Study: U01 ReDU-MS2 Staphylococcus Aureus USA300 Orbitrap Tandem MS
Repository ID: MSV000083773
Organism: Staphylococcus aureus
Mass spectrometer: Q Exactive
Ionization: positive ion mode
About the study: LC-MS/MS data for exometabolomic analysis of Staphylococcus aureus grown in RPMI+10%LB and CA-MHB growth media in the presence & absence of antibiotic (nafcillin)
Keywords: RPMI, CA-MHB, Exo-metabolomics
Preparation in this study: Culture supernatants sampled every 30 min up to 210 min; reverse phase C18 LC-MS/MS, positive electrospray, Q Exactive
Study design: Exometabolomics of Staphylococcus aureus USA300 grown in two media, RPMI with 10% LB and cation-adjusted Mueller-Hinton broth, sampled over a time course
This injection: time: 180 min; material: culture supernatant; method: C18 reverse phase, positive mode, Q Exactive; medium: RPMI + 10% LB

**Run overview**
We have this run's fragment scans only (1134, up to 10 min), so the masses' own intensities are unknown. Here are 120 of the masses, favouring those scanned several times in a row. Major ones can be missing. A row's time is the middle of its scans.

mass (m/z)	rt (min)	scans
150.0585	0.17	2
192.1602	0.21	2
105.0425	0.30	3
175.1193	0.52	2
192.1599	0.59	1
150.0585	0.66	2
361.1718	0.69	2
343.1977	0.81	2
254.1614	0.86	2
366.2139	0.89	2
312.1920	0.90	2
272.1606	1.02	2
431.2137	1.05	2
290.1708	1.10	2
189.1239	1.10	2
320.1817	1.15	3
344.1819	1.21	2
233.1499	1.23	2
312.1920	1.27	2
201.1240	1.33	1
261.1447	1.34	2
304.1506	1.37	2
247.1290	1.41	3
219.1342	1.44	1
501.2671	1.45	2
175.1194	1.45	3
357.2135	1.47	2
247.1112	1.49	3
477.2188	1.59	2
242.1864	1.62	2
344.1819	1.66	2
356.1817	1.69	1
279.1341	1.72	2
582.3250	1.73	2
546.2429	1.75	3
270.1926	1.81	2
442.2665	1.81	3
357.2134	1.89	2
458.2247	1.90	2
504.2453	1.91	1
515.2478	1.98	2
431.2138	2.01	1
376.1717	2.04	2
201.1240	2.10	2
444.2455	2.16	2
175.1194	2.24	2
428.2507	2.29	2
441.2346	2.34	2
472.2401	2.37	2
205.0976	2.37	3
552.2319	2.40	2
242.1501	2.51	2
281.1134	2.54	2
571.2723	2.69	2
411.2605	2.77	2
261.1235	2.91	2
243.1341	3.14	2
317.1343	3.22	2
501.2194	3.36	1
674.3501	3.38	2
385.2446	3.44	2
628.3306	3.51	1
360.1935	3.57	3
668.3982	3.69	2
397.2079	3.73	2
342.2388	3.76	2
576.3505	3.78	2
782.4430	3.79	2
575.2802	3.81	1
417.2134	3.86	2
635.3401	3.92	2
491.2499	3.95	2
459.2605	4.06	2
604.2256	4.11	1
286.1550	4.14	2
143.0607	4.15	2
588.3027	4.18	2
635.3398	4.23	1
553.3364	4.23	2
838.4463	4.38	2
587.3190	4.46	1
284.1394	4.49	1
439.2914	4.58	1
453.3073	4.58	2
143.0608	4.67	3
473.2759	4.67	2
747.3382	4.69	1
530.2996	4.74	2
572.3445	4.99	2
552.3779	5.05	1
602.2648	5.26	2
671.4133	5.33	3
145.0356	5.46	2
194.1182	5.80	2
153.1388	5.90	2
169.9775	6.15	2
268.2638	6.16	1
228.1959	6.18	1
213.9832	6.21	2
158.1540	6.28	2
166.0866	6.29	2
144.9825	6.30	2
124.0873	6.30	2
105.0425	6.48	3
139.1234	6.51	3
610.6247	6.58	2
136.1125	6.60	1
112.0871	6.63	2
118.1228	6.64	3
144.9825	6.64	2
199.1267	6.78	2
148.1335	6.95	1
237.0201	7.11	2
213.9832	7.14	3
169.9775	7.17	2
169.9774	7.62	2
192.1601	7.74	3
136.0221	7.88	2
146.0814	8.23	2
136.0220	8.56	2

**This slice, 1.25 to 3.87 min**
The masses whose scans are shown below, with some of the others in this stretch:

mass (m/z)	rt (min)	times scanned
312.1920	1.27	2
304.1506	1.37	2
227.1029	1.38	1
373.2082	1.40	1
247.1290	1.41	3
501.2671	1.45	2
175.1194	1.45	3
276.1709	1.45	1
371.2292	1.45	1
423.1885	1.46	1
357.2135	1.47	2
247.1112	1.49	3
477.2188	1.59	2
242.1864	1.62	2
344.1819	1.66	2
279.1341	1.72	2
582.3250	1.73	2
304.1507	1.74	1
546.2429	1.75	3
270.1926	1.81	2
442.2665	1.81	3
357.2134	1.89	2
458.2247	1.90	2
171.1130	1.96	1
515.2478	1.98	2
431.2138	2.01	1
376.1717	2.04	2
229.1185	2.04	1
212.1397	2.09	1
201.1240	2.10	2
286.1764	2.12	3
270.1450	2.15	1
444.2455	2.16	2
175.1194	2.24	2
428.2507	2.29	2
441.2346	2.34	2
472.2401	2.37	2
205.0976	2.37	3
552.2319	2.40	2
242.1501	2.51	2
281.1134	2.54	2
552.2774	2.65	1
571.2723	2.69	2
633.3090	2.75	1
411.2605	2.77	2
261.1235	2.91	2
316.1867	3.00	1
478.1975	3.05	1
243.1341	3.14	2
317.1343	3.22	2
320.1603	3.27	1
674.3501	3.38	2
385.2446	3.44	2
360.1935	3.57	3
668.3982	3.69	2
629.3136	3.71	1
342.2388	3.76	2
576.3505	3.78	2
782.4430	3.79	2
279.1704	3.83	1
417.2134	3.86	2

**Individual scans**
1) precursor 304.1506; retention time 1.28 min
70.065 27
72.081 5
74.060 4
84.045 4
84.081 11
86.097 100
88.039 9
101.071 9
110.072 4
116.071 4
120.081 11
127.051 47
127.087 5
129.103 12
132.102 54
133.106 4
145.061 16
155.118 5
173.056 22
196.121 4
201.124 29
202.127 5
Likely formula C12H21N3O6 ([M+H]+, ion C12H22N3O6+).
Peak assignments: 70.065: C4H8N+; 72.081: C4H10N+; 74.060: C3H8NO+; 84.081: C5H10N+; 86.097: C5H12N+; 88.039: C3H6NO2+; 101.071: C4H9N2O+; 110.072: C5H8N3+; 116.071: C5H10NO2+; 120.081: C8H10N+; 127.051: C5H7N2O2+; 127.087: C6H11N2O+; 129.103: C6H13N2O+; 132.102: C6H14NO2+; 145.061: C5H9N2O3+; 155.118: C8H15N2O+; 173.056: C6H9N2O4+; 201.124: C9H17N2O3+
Chance of each structure for C12H21N3O6 [M+H]+: Gly-Asp-Ile, CCC(C)C(NC(=O)C(CC(=O)O)NC(=O)CN)C(=O)O 0.11; none of these 0.89

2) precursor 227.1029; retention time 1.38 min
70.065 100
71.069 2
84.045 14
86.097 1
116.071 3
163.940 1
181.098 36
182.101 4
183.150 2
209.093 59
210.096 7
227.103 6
Ion formula C10H15N2O4+; adduct and structure open. Class: Carboxylic acids and derivatives. Possibly formed in the source.
Peak assignments: 70.065: C4H8N+; 84.045: C4H6NO+; 181.098: C9H13N2O2+ (loss of CH2O2); 209.093: C10H13N2O3+ (loss of H2O); 227.103: C10H15N2O4+ precursor

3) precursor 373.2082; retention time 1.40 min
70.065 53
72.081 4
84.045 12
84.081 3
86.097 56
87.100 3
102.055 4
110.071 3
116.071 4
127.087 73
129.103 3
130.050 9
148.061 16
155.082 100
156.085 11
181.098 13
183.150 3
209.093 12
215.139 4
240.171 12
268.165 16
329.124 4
Likely formula C16H28N4O6 ([M+H]+, ion C16H29N4O6+). Class: Polypeptides.
Peak assignments: 70.065: C4H8N+; 84.045: C4H6NO+; 86.097: C5H12N+; 102.055: C4H8NO2+; 127.087: C6H11N2O+; 130.050: C5H8NO3+; 148.061: C5H10NO4+; 155.082: C7H11N2O2+; 181.098: C9H13N2O2+; 209.093: C10H13N2O3+; 215.139: C10H19N2O3+; 240.171: C12H22N3O2+; 268.165: C13H22N3O3+

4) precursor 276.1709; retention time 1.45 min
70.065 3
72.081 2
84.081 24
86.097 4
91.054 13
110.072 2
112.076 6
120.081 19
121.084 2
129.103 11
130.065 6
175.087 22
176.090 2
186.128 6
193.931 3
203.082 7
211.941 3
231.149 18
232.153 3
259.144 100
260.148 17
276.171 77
Ion formula C15H22N3O2+; adduct and structure open. Class: Carboxylic acids and derivatives.
Peak assignments: 84.081: C5H10N+; 91.054: C7H7+; 112.076: C6H10NO+; 120.081: C8H10N+; 129.103: C6H13N2O+; 130.065: C9H8N+; 175.087: C10H11N2O+; 186.128: C13H16N+ (loss of C2H6N2O2); 203.082: C11H11N2O2+ (loss of C4H11N); 231.149: C14H19N2O+ (loss of CH3NO); 259.144: C15H19N2O2+ (loss of NH3); 276.171: C15H22N3O2+ precursor
Chance of each structure for C15H21N3O2 [M+H]+: 3-(4-aminobutyl)-6-benzylpiperazine-2,5-dione, NCCCCC1NC(=O)C(Cc2ccccc2)NC1=O 0.41; none of these 0.59

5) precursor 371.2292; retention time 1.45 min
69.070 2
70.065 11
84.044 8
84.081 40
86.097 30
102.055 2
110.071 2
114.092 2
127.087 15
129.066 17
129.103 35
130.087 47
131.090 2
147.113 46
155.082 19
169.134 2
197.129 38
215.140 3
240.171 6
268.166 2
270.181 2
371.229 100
Ion formula C17H31N4O5+; adduct and structure open. Class: Polypeptides.
Peak assignments: 70.065: C4H8N+; 84.044: C4H6NO+; 84.081: C5H10N+; 86.097: C5H12N+; 102.055: C4H8NO2+; 127.087: C6H11N2O+; 129.066: C5H9N2O2+; 129.103: C6H13N2O+; 130.087: C6H12NO2+; 147.113: C6H15N2O2+; 155.082: C7H11N2O2+; 169.134: C9H17N2O+; 197.129: C10H17N2O2+; 215.140: C10H19N2O3+; 240.171: C12H22N3O2+; 268.166: C13H22N3O3+; 371.229: C17H31N4O5+ precursor
Chance of each structure: Pyroglutamylisoleucyllysine, CCC(C)C(NC(=O)C1CCC(=O)N1)C(=O)NC(CCCCN)C(=O)O as [M+H]+ 0.22; PyroGlu-Leu-Lys, CC(C)CC(NC(=O)C1CCC(=O)N1)C(=O)NC(CCCCN)C(=O)O as [M+H]+ 0.07; glutamylisoleucyllysine, CCC(C)C(NC(=O)C(N)CCC(=O)O)C(=O)NC(CCCCN)C(=O)O as [M+H-H2O]+ 0.04; glutamylleucyllysine, CC(C)CC(NC(=O)C(N)CCC(=O)O)C(=O)NC(CCCCN)C(=O)O as [M+H-H2O]+ 0.04; none of these 0.63

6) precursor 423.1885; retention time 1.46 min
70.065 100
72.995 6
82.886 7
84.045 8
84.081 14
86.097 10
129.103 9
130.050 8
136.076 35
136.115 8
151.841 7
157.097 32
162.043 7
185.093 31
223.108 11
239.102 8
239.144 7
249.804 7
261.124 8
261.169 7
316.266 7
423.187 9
Tentative composition C19H27N4O7+.
Peak assignments: 70.065: C4H8N+; 84.045: C4H6NO+; 84.081: C5H10N+; 86.097: C5H12N+; 129.103: C6H13N2O+; 130.050: C5H8NO3+; 136.076: C8H10NO+; 157.097: C7H13N2O2+; 185.093: C8H13N2O3+; 223.108: C11H15N2O3+; 239.144: C17H19O+; 261.124: C14H17N2O3+; 423.187: C19H27N4O7+ precursor

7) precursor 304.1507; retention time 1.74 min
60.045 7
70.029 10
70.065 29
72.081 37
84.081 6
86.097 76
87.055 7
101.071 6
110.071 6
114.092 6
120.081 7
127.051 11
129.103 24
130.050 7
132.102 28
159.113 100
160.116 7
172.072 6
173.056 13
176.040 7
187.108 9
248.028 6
Likely formula C12H21N3O6 ([M+H]+, ion C12H22N3O6+).
Peak assignments: 60.045: C2H6NO+; 70.029: C3H4NO+; 70.065: C4H8N+; 72.081: C4H10N+; 84.081: C5H10N+; 86.097: C5H12N+; 87.055: C3H7N2O+; 101.071: C4H9N2O+; 110.071: C5H8N3+; 114.092: C6H12NO+; 120.081: C8H10N+; 127.051: C5H7N2O2+; 129.103: C6H13N2O+; 130.050: C5H8NO3+; 132.102: C6H14NO2+; 159.113: C7H15N2O2+; 172.072: C6H10N3O3+; 173.056: C6H9N2O4+; 187.108: C8H15N2O3+
Chance of each structure for C12H21N3O6 [M+H]+: Asp-Gly-Ile, CCC(C)C(NC(=O)CNC(=O)C(N)CC(=O)O)C(=O)O 0.14; Gly-Asp-Ile, CCC(C)C(NC(=O)C(CC(=O)O)NC(=O)CN)C(=O)O 0.09; Asp-Gly-Leu, CC(C)CC(NC(=O)CNC(=O)C(N)CC(=O)O)C(=O)O 0.06; Gly-Asp-Leu, CC(C)CC(NC(=O)C(CC(=O)O)NC(=O)CN)C(=O)O 0.05; none of these 0.66

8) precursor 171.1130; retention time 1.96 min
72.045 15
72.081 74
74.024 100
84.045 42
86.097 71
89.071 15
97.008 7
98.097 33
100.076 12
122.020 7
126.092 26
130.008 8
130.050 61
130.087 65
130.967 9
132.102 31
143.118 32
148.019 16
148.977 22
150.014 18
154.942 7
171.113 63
Ion formula C8H15N2O2+; adduct and structure open.
Peak assignments: 72.045: C3H6NO+ (loss of C5H9NO); 72.081: C4H10N+ (loss of C4H5NO2); 74.024: C2H4NO2+ (loss of C6H11N); 84.045: C4H6NO+ (loss of C4H9NO); 86.097: C5H12N+ (loss of C3H3NO2); 89.071: C3H9N2O+ (loss of C5H6O); 98.097: C6H12N+ (loss of C2H3NO2); 100.076: C5H10NO+ (loss of C3H5NO); 126.092: C7H12NO+ (loss of CH3NO); 130.087: C6H12NO2+ (loss of C2H3N); 132.102: C6H14NO2+ (loss of C2HN); 143.118: C7H15N2O+ (loss of CO); 171.113: C8H15N2O2+ precursor

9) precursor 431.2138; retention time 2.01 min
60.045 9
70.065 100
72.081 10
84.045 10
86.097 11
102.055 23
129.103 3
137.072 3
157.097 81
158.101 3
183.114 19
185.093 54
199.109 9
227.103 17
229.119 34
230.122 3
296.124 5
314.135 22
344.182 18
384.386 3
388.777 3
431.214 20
Likely formula C18H30N4O8 ([M+H]+, ion C18H31N4O8+). Class: Polypeptides.
Peak assignments: 60.045: C2H6NO+; 70.065: C4H8N+; 72.081: C4H10N+; 84.045: C4H6NO+; 86.097: C5H12N+; 102.055: C4H8NO2+; 157.097: C7H13N2O2+; 183.114: C9H15N2O2+; 185.093: C8H13N2O3+; 199.109: C9H15N2O3+; 227.103: C10H15N2O4+; 229.119: C10H17N2O4+; 296.124: C13H18N3O5+; 314.135: C13H20N3O6+; 344.182: C15H26N3O6+ (loss of C3H5NO2); 431.214: C18H31N4O8+ precursor
Chance of each structure for C18H30N4O8 [M+H]+: CC(C)C(NC(=O)C(CCC(=O)O)NC(=O)C1CCCN1C(=O)C(N)CO)C(=O)O (in silico) 0.15; none of these 0.85

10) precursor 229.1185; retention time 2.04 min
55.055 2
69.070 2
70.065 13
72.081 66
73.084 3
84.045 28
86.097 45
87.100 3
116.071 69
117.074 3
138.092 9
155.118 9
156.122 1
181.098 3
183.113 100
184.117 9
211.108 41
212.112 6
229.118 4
Ion formula C10H17N2O4+; adduct and structure open. Class: Carboxylic acids and derivatives. Possibly formed in the source.
Peak assignments: 70.065: C4H8N+; 72.081: C4H10N+; 84.045: C4H6NO+; 86.097: C5H12N+; 116.071: C5H10NO2+; 138.092: C8H12NO+ (loss of C2H5NO3); 155.118: C8H15N2O+ (loss of C2H2O3); 183.113: C9H15N2O2+ (loss of CH2O2); 211.108: C10H15N2O3+ (loss of H2O); 229.118: C10H17N2O4+ precursor

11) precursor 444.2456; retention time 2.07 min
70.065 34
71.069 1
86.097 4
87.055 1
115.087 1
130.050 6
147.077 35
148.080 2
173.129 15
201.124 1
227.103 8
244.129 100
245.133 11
Likely formula C19H33N5O7 ([M+H]+, ion C19H34N5O7+).
Peak assignments: 70.065: C4H8N+; 130.050: C5H8NO3+; 147.077: C5H11N2O3+; 173.129: C8H17N2O2+; 227.103: C10H15N2O4+; 244.129: C10H18N3O4+
Chance of each structure for C19H33N5O7 [M+H]+: CCC(C)C(NC(=O)C(N)CO)C(=O)N1CCCC1C(=O)NC(CCC(N)=O)C(=O)O (in silico) 0.13; CC(C)CC(NC(=O)C(N)CO)C(=O)N1CCCC1C(=O)NC(CCC(N)=O)C(=O)O (in silico) 0.06; none of these 0.81

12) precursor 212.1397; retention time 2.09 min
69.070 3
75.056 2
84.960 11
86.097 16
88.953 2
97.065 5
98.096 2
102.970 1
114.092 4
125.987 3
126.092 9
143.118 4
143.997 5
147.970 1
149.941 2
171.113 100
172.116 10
Tentative composition C10H18N3O2+.
Peak assignments: 86.097: C5H12N+; 97.065: C6H9O+; 126.092: C7H12NO+ (loss of C3H6N2O); 171.113: C8H15N2O2+ (loss of C2H3N)

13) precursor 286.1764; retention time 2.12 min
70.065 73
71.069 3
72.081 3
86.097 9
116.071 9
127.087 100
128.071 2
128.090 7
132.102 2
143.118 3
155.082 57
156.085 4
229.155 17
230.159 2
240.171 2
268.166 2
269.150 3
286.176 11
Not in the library, but it fragments like diprotin A (CCC(C)C(N)C(=O)N1CCCC1C(=O)NC(C(=O)O)C(C)CC) offset by -56.0626 = -C4H8. Formula C13H23N3O4, [M+H]+. The link is tentative.
Peak assignments: 70.065: C4H8N+; 72.081: C4H10N+; 86.097: C5H12N+; 116.071: C5H10NO2+; 127.087: C6H11N2O+; 132.102: C6H14NO2+; 155.082: C7H11N2O2+; 229.155: C11H21N2O3+ (loss of C2H3NO); 286.176: C13H24N3O4+ precursor

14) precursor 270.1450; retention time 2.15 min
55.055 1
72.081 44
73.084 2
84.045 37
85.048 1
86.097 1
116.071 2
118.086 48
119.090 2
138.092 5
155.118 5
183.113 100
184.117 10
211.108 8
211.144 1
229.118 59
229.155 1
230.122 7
Tentative composition C12H20N3O4+.
Peak assignments: 72.081: C4H10N+; 84.045: C4H6NO+; 118.086: C5H12NO2+; 138.092: C8H12NO+; 155.118: C8H15N2O+; 183.113: C9H15N2O2+ (loss of C3H5NO2); 211.108: C10H15N2O3+ (loss of C2H5NO); 229.118: C10H17N2O4+ (loss of C2H3N)

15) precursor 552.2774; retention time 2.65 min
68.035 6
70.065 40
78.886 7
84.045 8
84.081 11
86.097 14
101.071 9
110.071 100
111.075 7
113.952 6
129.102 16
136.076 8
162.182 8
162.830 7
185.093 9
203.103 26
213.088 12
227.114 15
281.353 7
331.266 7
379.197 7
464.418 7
Tentative composition C24H38N7O8+. Class: Polypeptides. This scan alone may not settle the call.
Peak assignments: 70.065: C4H8N+; 84.045: C4H6NO+; 84.081: C5H10N+; 86.097: C5H12N+; 101.071: C4H9N2O+; 110.071: C5H8N3+; 129.102: C6H13N2O+; 136.076: C8H10NO+; 185.093: C8H13N2O3+; 203.103: C8H15N2O4+; 213.088: C9H13N2O4+; 379.197: C18H27N4O5+

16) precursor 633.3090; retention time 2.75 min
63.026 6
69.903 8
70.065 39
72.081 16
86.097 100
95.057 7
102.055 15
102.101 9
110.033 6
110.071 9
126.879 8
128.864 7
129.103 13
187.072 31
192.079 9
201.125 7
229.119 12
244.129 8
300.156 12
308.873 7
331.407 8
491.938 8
Fragments with one fitting formula: 129.103 C6H13N2O+, 110.071 C5H8N3+, 102.055 C4H8NO2+, 86.097 C5H12N+, 72.081 C4H10N+, 70.065 C4H8N+. Possible markers: 86.097 (leucine or isoleucine immonium), 70.065 (proline immonium).

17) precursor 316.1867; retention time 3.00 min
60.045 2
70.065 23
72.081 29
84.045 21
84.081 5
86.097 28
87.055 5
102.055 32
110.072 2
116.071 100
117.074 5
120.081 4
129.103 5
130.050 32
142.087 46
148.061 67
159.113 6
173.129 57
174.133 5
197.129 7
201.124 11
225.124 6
Tentatively Leu-Ser-Pro, CC(C)CC(N)C(=O)NC(CO)C(=O)N1CCCC1C(=O)O or a related isomer (C14H25N3O5, [M+H]+).
Peak assignments: 70.065: C4H8N+; 72.081: C4H10N+; 84.045: C4H6NO+; 84.081: C5H10N+; 86.097: C5H12N+; 87.055: C3H7N2O+; 102.055: C4H8NO2+; 116.071: C5H10NO2+; 129.103: C6H13N2O+; 130.050: C5H8NO3+; 142.087: C7H12NO2+; 148.061: C5H10NO4+; 159.113: C7H15N2O2+; 173.129: C8H17N2O2+; 197.129: C10H17N2O2+; 201.124: C9H17N2O3+; 225.124: C11H17N2O3+ (loss of C3H9NO2)
Chance of each structure for C14H25N3O5 [M+H]+: Leu-Ser-Pro, CC(C)CC(N)C(=O)NC(CO)C(=O)N1CCCC1C(=O)O 0.08; Ser-Ile-Pro, CCC(C)C(NC(=O)C(N)CO)C(=O)N1CCCC1C(=O)O 0.07; Ser-Leu-Pro, CC(C)CC(NC(=O)C(N)CO)C(=O)N1CCCC1C(=O)O 0.04; none of these 0.81

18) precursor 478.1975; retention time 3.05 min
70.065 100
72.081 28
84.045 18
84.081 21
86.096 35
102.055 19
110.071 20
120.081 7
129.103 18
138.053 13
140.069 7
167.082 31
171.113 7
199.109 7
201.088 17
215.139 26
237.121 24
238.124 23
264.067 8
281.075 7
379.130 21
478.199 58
Tentative composition C18H32N5O8S+. This ion alone may not settle the call.
Peak assignments: 70.065: C4H8N+; 72.081: C4H10N+; 84.045: C4H6NO+; 84.081: C5H10N+; 86.096: C5H12N+; 102.055: C4H8NO2+; 110.071: C5H8N3+; 120.081: C8H10N+; 129.103: C6H13N2O+; 167.082: C8H11N2O2+; 171.113: C8H15N2O2+; 199.109: C9H15N2O3+; 201.088: C8H13N2O4+; 215.139: C10H19N2O3+; 478.199: C18H32N5O8S+ precursor

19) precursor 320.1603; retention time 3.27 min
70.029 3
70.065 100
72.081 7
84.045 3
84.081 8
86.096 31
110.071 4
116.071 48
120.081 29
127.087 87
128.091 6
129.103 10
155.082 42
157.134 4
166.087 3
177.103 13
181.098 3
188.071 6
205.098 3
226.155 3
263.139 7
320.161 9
Tentatively Gly-Phe-Pro, NCC(=O)NC(Cc1ccccc1)C(=O)N1CCCC1C(=O)O or a related isomer (C16H21N3O4, [M+H]+).
Peak assignments: 70.065: C4H8N+; 72.081: C4H10N+; 84.081: C5H10N+; 86.096: C5H12N+; 116.071: C5H10NO2+; 120.081: C8H10N+; 127.087: C6H11N2O+; 129.103: C6H13N2O+; 155.082: C7H11N2O2+; 177.103: C10H13N2O+; 188.071: C11H10NO2+; 263.139: C14H19N2O3+ (loss of C2H3NO); 320.161: C16H22N3O4+ precursor
Chance of each structure for C16H21N3O4 [M+H]+: Gly-Phe-Pro, NCC(=O)NC(Cc1ccccc1)C(=O)N1CCCC1C(=O)O 0.34; Gly-Pro-Phe, NCC(=O)N1CCCC1C(=O)NC(Cc1ccccc1)C(=O)O 0.15; none of these 0.51

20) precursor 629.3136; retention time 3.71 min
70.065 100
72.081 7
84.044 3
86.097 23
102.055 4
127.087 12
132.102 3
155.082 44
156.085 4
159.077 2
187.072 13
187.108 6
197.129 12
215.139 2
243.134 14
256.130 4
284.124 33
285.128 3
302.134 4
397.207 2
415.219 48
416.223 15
Likely formula C27H44N6O11 ([M+H]+, ion C27H45N6O11+).
Peak assignments: 70.065: C4H8N+; 72.081: C4H10N+; 86.097: C5H12N+; 127.087: C6H11N2O+; 155.082: C7H11N2O2+; 187.072: C7H11N2O4+; 187.108: C8H15N2O3+; 197.129: C10H17N2O2+; 243.134: C11H19N2O4+; 284.124: C12H18N3O5+

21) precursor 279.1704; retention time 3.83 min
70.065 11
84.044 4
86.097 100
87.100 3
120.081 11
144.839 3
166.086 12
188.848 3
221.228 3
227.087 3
Tentatively H-Leu-Phe-OH, CC(C)CC(N)C(=O)NC(Cc1ccccc1)C(=O)O or a related isomer (C15H22N2O3, [M+H]+). Class: Carboxylic acids and derivatives.
Peak assignments: 70.065: C4H8N+; 84.044: C4H6NO+; 86.097: C5H12N+; 120.081: C8H10N+; 166.086: C9H12NO2+

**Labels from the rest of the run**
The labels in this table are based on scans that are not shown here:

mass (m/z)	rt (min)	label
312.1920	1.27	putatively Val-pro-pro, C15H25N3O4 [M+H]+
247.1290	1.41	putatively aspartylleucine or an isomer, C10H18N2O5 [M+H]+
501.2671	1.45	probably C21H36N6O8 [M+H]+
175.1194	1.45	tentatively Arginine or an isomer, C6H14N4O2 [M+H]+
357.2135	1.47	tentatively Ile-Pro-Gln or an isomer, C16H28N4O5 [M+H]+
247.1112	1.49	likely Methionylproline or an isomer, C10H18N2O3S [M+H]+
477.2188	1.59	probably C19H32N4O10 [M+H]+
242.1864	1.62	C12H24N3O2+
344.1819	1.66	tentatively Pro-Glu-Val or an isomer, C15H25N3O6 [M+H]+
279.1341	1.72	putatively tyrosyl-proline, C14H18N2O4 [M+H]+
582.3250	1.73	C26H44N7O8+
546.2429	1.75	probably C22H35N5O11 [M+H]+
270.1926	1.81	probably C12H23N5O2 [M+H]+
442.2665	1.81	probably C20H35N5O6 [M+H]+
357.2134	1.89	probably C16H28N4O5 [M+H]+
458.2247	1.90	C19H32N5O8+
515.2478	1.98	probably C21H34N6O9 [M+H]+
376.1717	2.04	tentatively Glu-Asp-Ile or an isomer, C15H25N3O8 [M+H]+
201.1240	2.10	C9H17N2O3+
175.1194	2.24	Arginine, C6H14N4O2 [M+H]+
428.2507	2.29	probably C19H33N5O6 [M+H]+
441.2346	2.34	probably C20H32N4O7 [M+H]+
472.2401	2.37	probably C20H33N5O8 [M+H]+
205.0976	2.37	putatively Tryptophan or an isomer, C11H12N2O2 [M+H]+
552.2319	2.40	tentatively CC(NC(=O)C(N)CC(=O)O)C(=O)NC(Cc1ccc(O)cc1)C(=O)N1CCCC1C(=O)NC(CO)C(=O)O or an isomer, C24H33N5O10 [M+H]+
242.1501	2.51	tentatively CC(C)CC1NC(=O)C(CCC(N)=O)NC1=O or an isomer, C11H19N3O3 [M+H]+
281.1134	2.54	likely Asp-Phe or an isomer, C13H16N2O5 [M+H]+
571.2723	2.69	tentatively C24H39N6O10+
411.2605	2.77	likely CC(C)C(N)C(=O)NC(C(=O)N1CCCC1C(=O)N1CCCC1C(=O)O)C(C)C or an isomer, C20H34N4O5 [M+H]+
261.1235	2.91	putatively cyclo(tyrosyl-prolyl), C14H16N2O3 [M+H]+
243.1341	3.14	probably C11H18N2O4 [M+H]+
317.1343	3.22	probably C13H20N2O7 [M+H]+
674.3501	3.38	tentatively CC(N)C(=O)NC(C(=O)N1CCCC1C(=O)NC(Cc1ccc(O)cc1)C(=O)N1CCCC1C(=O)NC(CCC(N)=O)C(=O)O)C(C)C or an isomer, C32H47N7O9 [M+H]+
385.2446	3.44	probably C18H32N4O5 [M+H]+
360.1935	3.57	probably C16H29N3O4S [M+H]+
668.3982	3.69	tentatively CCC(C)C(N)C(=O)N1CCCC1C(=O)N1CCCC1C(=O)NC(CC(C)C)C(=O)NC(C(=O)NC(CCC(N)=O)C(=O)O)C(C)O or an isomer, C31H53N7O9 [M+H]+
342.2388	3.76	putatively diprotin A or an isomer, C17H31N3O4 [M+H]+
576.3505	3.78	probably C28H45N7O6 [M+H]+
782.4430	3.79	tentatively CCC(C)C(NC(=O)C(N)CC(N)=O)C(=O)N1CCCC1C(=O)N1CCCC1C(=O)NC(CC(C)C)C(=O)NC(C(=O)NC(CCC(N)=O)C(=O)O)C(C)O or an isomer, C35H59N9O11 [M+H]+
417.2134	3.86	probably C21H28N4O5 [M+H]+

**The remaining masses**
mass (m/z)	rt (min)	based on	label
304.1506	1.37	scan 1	probably C12H21N3O6 [M+H]+
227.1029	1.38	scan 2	C10H15N2O4+
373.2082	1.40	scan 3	probably C16H28N4O6 [M+H]+
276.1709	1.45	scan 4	C15H22N3O2+
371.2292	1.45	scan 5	C17H31N4O5+
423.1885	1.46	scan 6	tentatively C19H27N4O7+
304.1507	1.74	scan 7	probably C12H21N3O6 [M+H]+
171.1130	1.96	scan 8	C8H15N2O2+
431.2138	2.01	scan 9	probably C18H30N4O8 [M+H]+
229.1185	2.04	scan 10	C10H17N2O4+
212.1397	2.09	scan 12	tentatively C10H18N3O2+
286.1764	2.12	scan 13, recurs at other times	probably C13H23N3O4 [M+H]+ (perhaps background, or a peak's tail)
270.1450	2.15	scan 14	tentatively C12H20N3O4+
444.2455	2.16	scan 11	probably C19H33N5O7 [M+H]+
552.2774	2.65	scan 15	tentatively C24H38N7O8+
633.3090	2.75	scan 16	unknown
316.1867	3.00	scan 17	tentatively Leu-Ser-Pro or an isomer, C14H25N3O5 [M+H]+
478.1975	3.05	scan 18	tentatively C18H32N5O8S+
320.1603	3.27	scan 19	tentatively Gly-Phe-Pro or an isomer, C16H21N3O4 [M+H]+
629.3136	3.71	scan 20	probably C27H44N6O11 [M+H]+
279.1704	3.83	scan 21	tentatively H-Leu-Phe-OH or an isomer, C15H22N2O3 [M+H]+